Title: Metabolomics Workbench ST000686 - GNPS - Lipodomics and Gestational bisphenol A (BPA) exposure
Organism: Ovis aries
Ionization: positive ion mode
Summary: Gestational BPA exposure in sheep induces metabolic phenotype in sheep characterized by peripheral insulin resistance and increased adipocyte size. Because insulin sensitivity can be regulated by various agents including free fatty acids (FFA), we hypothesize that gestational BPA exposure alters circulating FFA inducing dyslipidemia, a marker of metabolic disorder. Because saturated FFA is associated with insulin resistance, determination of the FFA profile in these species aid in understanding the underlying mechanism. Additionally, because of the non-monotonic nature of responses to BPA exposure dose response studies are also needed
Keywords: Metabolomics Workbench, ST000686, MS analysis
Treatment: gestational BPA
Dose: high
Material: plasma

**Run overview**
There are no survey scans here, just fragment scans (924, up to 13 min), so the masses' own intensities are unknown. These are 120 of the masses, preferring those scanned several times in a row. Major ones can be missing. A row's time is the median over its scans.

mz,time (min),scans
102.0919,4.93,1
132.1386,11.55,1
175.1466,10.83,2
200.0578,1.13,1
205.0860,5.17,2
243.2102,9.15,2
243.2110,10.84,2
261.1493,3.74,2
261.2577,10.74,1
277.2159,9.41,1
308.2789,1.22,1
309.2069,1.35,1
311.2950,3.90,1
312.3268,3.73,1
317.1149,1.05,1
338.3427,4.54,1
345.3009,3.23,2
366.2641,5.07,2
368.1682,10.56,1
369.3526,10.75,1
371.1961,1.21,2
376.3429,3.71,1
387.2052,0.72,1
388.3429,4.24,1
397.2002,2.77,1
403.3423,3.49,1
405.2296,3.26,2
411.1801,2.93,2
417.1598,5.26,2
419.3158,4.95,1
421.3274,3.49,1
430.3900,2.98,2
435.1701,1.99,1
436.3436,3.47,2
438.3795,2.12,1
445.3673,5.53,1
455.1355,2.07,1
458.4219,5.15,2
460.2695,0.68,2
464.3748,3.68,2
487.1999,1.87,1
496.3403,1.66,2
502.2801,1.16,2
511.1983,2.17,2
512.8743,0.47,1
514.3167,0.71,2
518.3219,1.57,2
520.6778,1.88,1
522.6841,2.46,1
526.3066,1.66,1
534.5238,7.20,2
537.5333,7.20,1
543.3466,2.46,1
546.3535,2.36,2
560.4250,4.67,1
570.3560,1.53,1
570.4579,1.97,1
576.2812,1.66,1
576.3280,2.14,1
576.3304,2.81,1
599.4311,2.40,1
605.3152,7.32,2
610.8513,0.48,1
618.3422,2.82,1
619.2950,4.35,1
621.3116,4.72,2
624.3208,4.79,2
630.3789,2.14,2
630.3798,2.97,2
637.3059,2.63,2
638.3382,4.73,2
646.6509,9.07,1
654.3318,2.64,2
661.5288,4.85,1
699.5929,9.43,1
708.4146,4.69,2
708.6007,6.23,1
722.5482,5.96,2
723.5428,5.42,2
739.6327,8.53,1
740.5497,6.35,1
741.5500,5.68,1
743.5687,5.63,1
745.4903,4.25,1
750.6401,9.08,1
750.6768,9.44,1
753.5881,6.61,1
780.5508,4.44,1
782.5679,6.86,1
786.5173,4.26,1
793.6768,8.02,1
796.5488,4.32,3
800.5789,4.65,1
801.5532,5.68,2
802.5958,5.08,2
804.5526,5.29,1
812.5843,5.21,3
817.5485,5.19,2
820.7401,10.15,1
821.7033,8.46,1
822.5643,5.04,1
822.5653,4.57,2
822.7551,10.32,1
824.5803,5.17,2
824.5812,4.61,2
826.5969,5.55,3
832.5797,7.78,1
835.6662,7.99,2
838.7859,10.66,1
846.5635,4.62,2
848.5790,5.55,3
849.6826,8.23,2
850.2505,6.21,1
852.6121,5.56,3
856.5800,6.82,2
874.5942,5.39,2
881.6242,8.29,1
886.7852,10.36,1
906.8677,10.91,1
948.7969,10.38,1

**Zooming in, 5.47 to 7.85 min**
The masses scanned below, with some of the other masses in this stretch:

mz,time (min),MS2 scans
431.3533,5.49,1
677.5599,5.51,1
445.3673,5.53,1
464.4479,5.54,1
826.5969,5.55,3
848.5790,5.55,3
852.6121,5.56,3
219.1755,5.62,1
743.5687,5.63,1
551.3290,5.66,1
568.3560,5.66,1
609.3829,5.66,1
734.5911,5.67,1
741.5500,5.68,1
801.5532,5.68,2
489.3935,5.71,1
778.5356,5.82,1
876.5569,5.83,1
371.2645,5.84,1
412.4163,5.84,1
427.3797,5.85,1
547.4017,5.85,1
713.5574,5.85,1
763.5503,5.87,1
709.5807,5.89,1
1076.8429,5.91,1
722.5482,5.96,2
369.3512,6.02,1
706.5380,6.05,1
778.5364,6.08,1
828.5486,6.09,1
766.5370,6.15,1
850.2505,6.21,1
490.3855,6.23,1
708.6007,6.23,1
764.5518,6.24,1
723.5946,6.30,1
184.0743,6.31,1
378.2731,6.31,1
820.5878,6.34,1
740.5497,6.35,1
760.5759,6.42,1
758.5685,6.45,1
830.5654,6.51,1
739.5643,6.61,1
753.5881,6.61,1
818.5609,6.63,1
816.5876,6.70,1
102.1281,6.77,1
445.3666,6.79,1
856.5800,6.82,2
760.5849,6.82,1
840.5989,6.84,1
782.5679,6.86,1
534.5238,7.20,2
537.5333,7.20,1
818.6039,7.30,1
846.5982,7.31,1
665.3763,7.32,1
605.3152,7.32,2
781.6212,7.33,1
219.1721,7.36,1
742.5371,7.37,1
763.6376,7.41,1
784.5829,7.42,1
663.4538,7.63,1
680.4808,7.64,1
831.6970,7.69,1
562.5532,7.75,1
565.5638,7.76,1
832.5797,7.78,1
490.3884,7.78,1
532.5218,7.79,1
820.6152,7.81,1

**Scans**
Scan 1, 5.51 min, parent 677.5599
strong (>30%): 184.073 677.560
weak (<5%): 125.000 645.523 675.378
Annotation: Lipid: SM 32:0;O2 (C37H77N2O6P, [M+H]+). Sum composition; the individual chains are not resolved.
Peaks:
- 677.560: C37H78N2O6P+ precursor
- 184.073: C5H15NO4P+

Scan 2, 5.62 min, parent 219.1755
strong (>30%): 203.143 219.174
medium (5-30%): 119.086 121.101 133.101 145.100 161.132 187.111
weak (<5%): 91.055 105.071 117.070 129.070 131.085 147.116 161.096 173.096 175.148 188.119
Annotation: Ion formula C15H23O+; adduct and structure open. Confidence 1.00.
Peaks:
- 219.174: C15H23O+ precursor
- 203.143: C14H19O+ (CH4 lost)
- 175.148: C13H19+ (C2H4O lost)
- 161.132: C12H17+ (C3H6O lost)
- 161.096: C11H13O+ (C4H10 lost)
- 147.116: C11H15+ (C4H8O lost)
- 145.100: C11H13+ (C4H10O lost)
- 133.101: C10H13+ (C5H10O lost)
- 131.085: C10H11+ (C5H12O lost)
- 121.101: C9H13+ (C6H10O lost)
- 119.086: C9H11+
- 117.070: C9H9+
- 105.071: C8H9+
- 91.055: C7H7+

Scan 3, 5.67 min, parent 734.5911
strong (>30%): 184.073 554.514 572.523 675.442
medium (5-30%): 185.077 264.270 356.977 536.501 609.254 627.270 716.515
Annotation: Ranked ion formulas (unconfirmed): C42H81NNaO7+ 0.11.

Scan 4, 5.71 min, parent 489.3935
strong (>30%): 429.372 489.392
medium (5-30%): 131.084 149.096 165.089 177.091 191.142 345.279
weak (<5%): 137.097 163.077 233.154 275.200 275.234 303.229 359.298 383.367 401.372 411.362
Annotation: Best ion formula, uncertain: C31H53O4+. Confidence 0.79.
Peaks:
- 489.392: C31H53O4+ precursor
- 429.372: C29H49O2+ (C2H4O2 lost)
- 383.367: C28H47+
- 345.279: C23H37O2+
- 303.229: C20H31O2+
- 275.200: C18H27O2+
- 233.154: C15H21O2+
- 191.142: C13H19O+
- 177.091: C11H13O2+
- 163.077: C10H11O2+
- 149.096: C10H13O+
- 137.097: C9H13O+

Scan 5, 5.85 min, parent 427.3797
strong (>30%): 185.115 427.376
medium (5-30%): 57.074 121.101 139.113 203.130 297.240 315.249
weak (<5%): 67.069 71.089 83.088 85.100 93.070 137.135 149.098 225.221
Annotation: C26H51O4+; most likely C26H50O4 as [M+H]+. No structure assigned. Confidence 0.99. Likely class: Fatty Acyls.
Peaks:
- 427.376: C26H51O4+ precursor
- 297.240: C18H33O3+
- 185.115: C10H17O3+
- 139.113: C9H15O+
- 121.101: C9H13+

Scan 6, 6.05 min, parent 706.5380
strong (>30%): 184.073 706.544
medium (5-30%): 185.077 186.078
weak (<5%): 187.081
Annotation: Level 3: PC 30:0 | C38H76NO8P | [M+H]+. Only the total of carbons and double bonds is known.
Peaks:
- 706.544: C38H77NO8P+ precursor
- 184.073: C5H15NO4P+

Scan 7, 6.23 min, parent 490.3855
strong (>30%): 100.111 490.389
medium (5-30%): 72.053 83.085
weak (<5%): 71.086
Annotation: Best ion formula, uncertain: C30H52NO4+. This scan alone may not settle the call. Confidence 0.59.
Peaks:
- 490.389: C30H52NO4+ precursor
- 100.111: C6H14N+
- 83.085: C6H11+
- 71.086: C5H11+

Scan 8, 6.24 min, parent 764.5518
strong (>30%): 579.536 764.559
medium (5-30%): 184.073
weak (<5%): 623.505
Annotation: Best ion formula, uncertain: C44H79NO7P+. This scan alone may not settle the call. Confidence 0.59.
Peaks:
- 764.559: C44H79NO7P+ precursor
- 579.536: C37H71O4+
- 184.073: C5H15NO4P+

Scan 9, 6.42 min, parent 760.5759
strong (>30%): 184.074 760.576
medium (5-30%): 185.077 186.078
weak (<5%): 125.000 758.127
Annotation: Likely the lipid PC 34:2 (C42H80NO8P, [M+H]+). What was isolated is the M+2 isotope of that ion. Confidence 0.89.

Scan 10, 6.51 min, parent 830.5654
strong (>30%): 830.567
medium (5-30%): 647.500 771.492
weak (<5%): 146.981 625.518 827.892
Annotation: C46H82NNaO8P+; most likely C46H82NO8P as [M+Na]+. No structure assigned. Confidence 0.75. Likely class: Glycerophospholipids.
Peaks:
- 830.567: C46H82NNaO8P+ precursor
- 771.492: C43H73NaO8P+ (C3H9N lost)
- 146.981: C2H5NaO4P+

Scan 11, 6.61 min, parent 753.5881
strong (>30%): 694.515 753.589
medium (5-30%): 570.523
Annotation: Likely the lipid SM 36:1;O2 (C41H83N2O6P, [M+Na]+). Confidence 0.90.
Peaks:
- 753.589: C41H83N2NaO6P+ precursor
- 694.515: C38H74NNaO6P+ (C3H9N lost)

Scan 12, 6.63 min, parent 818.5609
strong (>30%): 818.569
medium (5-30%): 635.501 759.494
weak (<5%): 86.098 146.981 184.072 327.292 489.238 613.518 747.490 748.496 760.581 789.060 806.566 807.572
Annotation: Best ion formula, uncertain: C45H82NNaO8P+.
Peaks:
- 818.569: C45H82NNaO8P+ precursor
- 759.494: C42H73NaO8P+ (C3H9N lost)
- 748.496: C40H72NNaO8P+ (C5H10 lost)
- 747.490: C41H73NaO8P+ (C4H9N lost)
- 146.981: C2H5NaO4P+
- 86.098: C5H12N+

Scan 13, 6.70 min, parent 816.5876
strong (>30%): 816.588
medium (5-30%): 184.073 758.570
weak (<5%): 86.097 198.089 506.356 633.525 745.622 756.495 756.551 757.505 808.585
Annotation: Lipid: PC O-40:8 (C48H82NO7P, [M+H]+). Only the total of carbons and double bonds is known.
Peaks:
- 816.588: C48H83NO7P+ precursor
- 198.089: C6H17NO4P+
- 184.073: C5H15NO4P+
- 86.097: C5H12N+

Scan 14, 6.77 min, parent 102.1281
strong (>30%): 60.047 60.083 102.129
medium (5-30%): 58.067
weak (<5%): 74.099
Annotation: Best ion formula, uncertain: C6H16N+.

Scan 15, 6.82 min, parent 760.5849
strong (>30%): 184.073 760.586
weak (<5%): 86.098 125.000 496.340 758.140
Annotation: phosphatidylcholine; PC 34:1; C42H82NO8P; [M+H]+.
Peaks:
- 760.586: C42H83NO8P+ precursor
- 496.340: C24H51NO7P+
- 184.073: C5H15NO4P+
- 125.000: C2H6O4P+

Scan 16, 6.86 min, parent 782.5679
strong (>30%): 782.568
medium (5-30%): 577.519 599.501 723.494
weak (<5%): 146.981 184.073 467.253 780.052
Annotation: Comes out with scan 15, and the two masses fit one molecule, C42H82NO8P, as [M+H]+ there and [M+Na]+ here. So this ion is probably C42H82NNaO8P+.
Peaks:
- 782.568: C42H82NNaO8P+ precursor
- 723.494: C39H73NaO8P+ (C3H9N lost)
- 146.981: C2H5NaO4P+

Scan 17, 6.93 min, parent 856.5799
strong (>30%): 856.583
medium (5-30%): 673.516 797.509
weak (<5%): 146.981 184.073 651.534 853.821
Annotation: C48H84NNaO8P+; most likely C48H84NO8P as [M+Na]+. No structure assigned. Confidence 0.88. Likely class: Glycerophospholipids.
Peaks:
- 856.583: C48H84NNaO8P+ precursor
- 797.509: C45H75NaO8P+ (C3H9N lost)

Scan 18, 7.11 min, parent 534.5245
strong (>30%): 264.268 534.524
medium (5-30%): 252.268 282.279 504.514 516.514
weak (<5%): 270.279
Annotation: Ion formula C35H68NO2+; adduct and structure open. Confidence 1.00. Likely class: Sphingolipids.
Peaks:
- 534.524: C35H68NO2+ precursor
- 516.514: C35H66NO+ (H2O lost)
- 504.514: C34H66NO+ (CH2O lost)
- 282.279: C18H36NO+
- 264.268: C18H34N+
- 252.268: C17H34N+

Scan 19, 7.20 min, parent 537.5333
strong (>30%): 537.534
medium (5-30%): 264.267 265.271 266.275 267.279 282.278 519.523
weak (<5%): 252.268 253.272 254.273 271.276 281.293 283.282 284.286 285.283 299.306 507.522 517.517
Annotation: Best ion formula, uncertain: C34H69N2O2+.

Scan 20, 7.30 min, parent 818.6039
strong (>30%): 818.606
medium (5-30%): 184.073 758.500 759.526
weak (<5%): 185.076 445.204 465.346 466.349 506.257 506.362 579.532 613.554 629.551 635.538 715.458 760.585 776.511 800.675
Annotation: Tentatively the lipid PC O-40:7 (C48H84NO7P, [M+H]+). This scan alone may not settle the call. Confidence 0.70.
Peaks:
- 818.606: C48H85NO7P+ precursor
- 759.526: C45H76O7P+ (C3H9N lost)
- 184.073: C5H15NO4P+

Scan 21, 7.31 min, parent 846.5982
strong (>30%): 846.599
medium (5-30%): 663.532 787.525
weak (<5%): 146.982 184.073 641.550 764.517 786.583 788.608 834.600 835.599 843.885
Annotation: Best ion formula, uncertain: C47H86NNaO8P+.
Peaks:
- 846.599: C47H86NNaO8P+ precursor
- 787.525: C44H77NaO8P+ (C3H9N lost)

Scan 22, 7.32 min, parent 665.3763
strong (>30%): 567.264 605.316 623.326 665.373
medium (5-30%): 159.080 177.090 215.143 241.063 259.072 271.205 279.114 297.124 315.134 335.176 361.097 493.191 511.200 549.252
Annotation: Neutral losses: C3H6 to 623.326. Ranked ion formulas (unconfirmed): C36H59O7P2+ 0.16.

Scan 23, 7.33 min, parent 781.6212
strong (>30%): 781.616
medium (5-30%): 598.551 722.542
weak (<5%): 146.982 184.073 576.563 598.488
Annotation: C43H87N2NaO6P+; most likely C43H87N2O6P as [M+Na]+. No structure assigned. Confidence 0.90. Likely class: Sphingolipids.
Peaks:
- 781.616: C43H87N2NaO6P+ precursor
- 722.542: C40H78NNaO6P+ (C3H9N lost)

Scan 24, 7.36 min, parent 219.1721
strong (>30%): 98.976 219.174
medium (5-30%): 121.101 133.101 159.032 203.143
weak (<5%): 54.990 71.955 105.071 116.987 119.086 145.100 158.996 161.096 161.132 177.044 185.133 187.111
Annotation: Unassigned.

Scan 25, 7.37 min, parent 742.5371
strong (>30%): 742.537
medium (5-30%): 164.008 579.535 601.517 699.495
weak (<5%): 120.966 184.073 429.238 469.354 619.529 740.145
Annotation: Best ion formula, uncertain: C39H78NNaO8P+. Confidence 0.87.
Peaks:
- 742.537: C39H78NNaO8P+ precursor
- 699.495: C37H73NaO8P+ (C2H5N lost)
- 619.529: C37H72NaO5+
- 601.517: C37H70NaO4+
- 429.238: C20H39NaO6P+
- 164.008: C2H8NNaO4P+

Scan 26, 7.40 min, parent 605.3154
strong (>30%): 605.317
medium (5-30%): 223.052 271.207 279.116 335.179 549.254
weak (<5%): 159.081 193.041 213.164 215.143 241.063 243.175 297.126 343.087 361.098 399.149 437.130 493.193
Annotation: Formula C33H50O6P2, ion [M+H]+. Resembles Bis (2,4-di-tert-butylphenyl) pentaerythritol diphosphite (CC(C)(C)c1ccc(OP2OCC3(CO2)COP(Oc2ccc(C(C)(C)C)cc2C(C)(C)C)OC3)c(C(C)(C)C)c1) but not peak for peak; possibly an isomer.
Peaks:
- 605.317: C33H51O6P2+ precursor
- 335.179: C19H28O3P+
- 271.207: C19H27O+
- 243.175: C17H23O+
- 215.143: C15H19O+
- 213.164: C16H21+
- 159.081: C11H11O+

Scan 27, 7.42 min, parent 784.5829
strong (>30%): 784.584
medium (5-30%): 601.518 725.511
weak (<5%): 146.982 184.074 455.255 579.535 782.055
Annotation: Best ion formula, uncertain: C42H84NNaO8P+. Confidence 0.63.
Peaks:
- 784.584: C42H84NNaO8P+ precursor
- 725.511: C39H75NaO8P+ (C3H9N lost)
- 146.982: C2H5NaO4P+

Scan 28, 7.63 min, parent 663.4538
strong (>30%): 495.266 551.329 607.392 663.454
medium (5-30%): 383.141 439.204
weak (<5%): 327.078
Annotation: Tris(2,4-di-tert-butylphenyl)phosphate, C42H63O4P, [M+H]+, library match (level 2). SMILES CC(C)(C)c1cc(C(C)(C)C)ccc1OP(=O)(Oc1ccc(C(C)(C)C)cc1C(C)(C)C)Oc1ccc(C(C)(C)C)cc1C(C)(C)C. Compound class: Organic acids and derivatives > Organic phosphoric acids and derivatives.
Peaks:
- 663.454: C42H64O4P+ precursor
- 607.392: C38H56O4P+ (C4H8 lost)
- 551.329: C34H48O4P+
- 495.266: C30H40O4P+
- 439.204: C26H32O4P+
- 383.141: C22H24O4P+

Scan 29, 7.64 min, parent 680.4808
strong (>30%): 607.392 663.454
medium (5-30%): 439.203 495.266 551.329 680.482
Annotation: Comes out with scan 28, and the two masses fit one molecule, C42H63O4P, as [M+H]+ there and [M+NH4]+ here. Likely Tris(2,4-di-tert-butylphenyl)phosphate, CC(C)(C)c1ccc(OP(=O)(Oc2ccc(C(C)(C)C)cc2C(C)(C)C)Oc2ccc(C(C)(C)C)cc2C(C)(C)C)c(C(C)(C)C)c1 (C42H63O4P, [M+NH4]+). Confidence 0.73. Likely class: Organic phosphoric acids and derivatives.
Chance of each structure for C42H63O4P [M+NH4]+:
- Tris(2,4-di-tert-butylphenyl)phosphate, CC(C)(C)c1ccc(OP(=O)(Oc2ccc(C(C)(C)C)cc2C(C)(C)C)Oc2ccc(C(C)(C)C)cc2C(C)(C)C)c(C(C)(C)C)c1 0.73
- tris(3,5-ditert-butylphenyl) phosphate, CC(C)(C)c1cc(OP(=O)(Oc2cc(C(C)(C)C)cc(C(C)(C)C)c2)Oc2cc(C(C)(C)C)cc(C(C)(C)C)c2)cc(C(C)(C)C)c1 0.04
- not listed 0.23
Peaks:
- 680.482: C42H67NO4P+ precursor
- 663.454: C42H64O4P+ (NH3 lost)
- 607.392: C38H56O4P+ (C4H11N lost)
- 551.329: C34H48O4P+
- 495.266: C30H40O4P+
- 439.203: C26H32O4P+

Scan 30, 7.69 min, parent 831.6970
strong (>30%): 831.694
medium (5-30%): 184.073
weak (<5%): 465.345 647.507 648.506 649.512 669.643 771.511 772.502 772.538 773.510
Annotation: Tentatively the lipid SM 42:1;O3 (C47H95N2O7P, [M+H]+). Confidence 0.54.
Peaks:
- 831.694: C47H96N2O7P+ precursor
- 465.345: C23H50N2O5P+
- 184.073: C5H15NO4P+

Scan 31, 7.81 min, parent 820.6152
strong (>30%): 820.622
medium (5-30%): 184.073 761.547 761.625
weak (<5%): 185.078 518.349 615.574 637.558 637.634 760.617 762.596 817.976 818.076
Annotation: Tentatively the lipid PC O-40:7 (C48H84NO7P, [M+H]+). What was isolated is the M+2 isotope of that ion. Confidence 0.60.

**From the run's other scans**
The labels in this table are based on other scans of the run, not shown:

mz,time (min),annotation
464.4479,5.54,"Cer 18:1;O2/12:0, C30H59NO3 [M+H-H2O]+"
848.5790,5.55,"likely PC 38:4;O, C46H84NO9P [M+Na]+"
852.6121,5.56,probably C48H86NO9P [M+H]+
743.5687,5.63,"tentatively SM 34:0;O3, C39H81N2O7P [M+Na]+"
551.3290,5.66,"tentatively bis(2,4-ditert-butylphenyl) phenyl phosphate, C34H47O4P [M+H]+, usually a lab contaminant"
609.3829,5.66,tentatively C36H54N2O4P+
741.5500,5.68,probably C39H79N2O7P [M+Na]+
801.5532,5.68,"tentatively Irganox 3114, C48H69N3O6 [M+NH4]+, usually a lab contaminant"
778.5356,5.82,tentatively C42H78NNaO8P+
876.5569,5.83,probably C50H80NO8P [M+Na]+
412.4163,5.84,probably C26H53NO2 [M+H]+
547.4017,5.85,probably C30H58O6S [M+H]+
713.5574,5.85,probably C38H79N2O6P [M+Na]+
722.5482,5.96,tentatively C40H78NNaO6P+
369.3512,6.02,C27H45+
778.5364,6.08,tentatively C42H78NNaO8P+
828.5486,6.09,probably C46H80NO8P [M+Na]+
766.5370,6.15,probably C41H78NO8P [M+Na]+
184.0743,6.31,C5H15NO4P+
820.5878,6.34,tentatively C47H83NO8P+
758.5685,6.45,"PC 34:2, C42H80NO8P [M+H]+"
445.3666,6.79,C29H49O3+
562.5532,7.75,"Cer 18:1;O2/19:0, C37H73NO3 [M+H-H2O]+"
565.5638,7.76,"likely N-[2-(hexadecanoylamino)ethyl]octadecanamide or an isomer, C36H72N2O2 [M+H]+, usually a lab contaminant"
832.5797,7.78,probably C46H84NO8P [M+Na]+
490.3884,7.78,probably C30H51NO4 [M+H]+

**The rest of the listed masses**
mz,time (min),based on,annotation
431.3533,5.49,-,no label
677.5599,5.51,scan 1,"SM 32:0;O2, C37H77N2O6P [M+H]+"
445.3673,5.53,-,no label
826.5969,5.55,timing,probably [M+H]+ of the molecule that gives 848.5790 (likely PC 38:4;O)
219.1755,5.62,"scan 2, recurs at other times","C15H23O+ (perhaps background, or a peak's tail)"
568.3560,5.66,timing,"probably [M+NH4]+ of the molecule that gives 551.3290 (tentatively bis(2,4-ditert-butylphenyl) phenyl phosphate), usually a lab contaminant"
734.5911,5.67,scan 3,no label
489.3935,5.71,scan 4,tentatively C31H53O4+
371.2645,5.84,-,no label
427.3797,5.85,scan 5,probably C26H50O4 [M+H]+
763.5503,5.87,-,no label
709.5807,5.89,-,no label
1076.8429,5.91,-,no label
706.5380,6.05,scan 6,"PC 30:0, C38H76NO8P [M+H]+"
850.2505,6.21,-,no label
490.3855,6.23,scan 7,tentatively C30H52NO4+
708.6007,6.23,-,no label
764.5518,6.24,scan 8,tentatively C44H79NO7P+
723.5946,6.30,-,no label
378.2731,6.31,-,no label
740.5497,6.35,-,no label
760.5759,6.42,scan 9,perhaps an isotope peak of C42H81NO8P+
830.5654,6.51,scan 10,probably C46H82NO8P [M+Na]+
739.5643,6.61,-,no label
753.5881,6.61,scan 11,"likely SM 36:1;O2, C41H83N2O6P [M+Na]+"
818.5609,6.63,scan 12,tentatively C45H82NNaO8P+
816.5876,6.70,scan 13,"PC O-40:8, C48H82NO7P [M+H]+"
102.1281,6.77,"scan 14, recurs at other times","tentatively C6H16N+ (perhaps background, or a peak's tail)"
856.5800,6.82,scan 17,probably C48H84NO8P [M+Na]+
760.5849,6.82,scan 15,"PC 34:1, C42H82NO8P [M+H]+"
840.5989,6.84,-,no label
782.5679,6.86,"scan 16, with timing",probably [M+Na]+ of the molecule that gives 760.5849 (PC 34:1)
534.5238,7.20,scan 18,C35H68NO2+
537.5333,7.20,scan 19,tentatively C34H69N2O2+
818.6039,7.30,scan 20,"tentatively PC O-40:7, C48H84NO7P [M+H]+"
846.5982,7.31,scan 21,tentatively C47H86NNaO8P+
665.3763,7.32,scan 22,no label
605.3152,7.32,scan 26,"tentatively Bis (2,4-di-tert-butylphenyl) pentaerythritol diphosphite or an isomer, C33H50O6P2 [M+H]+, usually a lab contaminant"
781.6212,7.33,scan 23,probably C43H87N2O6P [M+Na]+
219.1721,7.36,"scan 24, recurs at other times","no label (perhaps background, or a peak's tail)"
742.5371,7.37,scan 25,tentatively C39H78NNaO8P+
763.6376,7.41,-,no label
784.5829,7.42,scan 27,tentatively C42H84NNaO8P+
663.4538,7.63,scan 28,"putatively Tris(2,4-di-tert-butylphenyl)phosphate, C42H63O4P [M+H]+, usually a lab contaminant"
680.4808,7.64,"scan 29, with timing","probably [M+NH4]+ of the molecule that gives 663.4538 (putatively Tris(2,4-di-tert-butylphenyl)phosphate), usually a lab contaminant"
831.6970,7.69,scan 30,"tentatively SM 42:1;O3, C47H95N2O7P [M+H]+"
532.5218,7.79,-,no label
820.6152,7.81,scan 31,perhaps an isotope peak of C48H85NO7P+

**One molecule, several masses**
- At 5.55 min, 2 masses probably come from one molecule, likely PC 38:4;O (C46H84NO9P): 848.5790 [M+Na]+ and 826.5969 [M+H]+.
- At 5.66 min, 2 masses probably come from one molecule, tentatively bis(2,4-ditert-butylphenyl) phenyl phosphate (C34H47O4P), usually a lab contaminant: 551.3290 [M+H]+ and 568.3560 [M+NH4]+.
- At 6.82 min, 2 masses probably come from one molecule, PC 34:1 (C42H82NO8P): 760.5849 [M+H]+ and 782.5679 [M+Na]+.
- At 7.63 min, 2 masses probably come from one molecule, putatively Tris(2,4-di-tert-butylphenyl)phosphate (C42H63O4P), usually a lab contaminant: 663.4538 [M+H]+ and 680.4808 [M+NH4]+.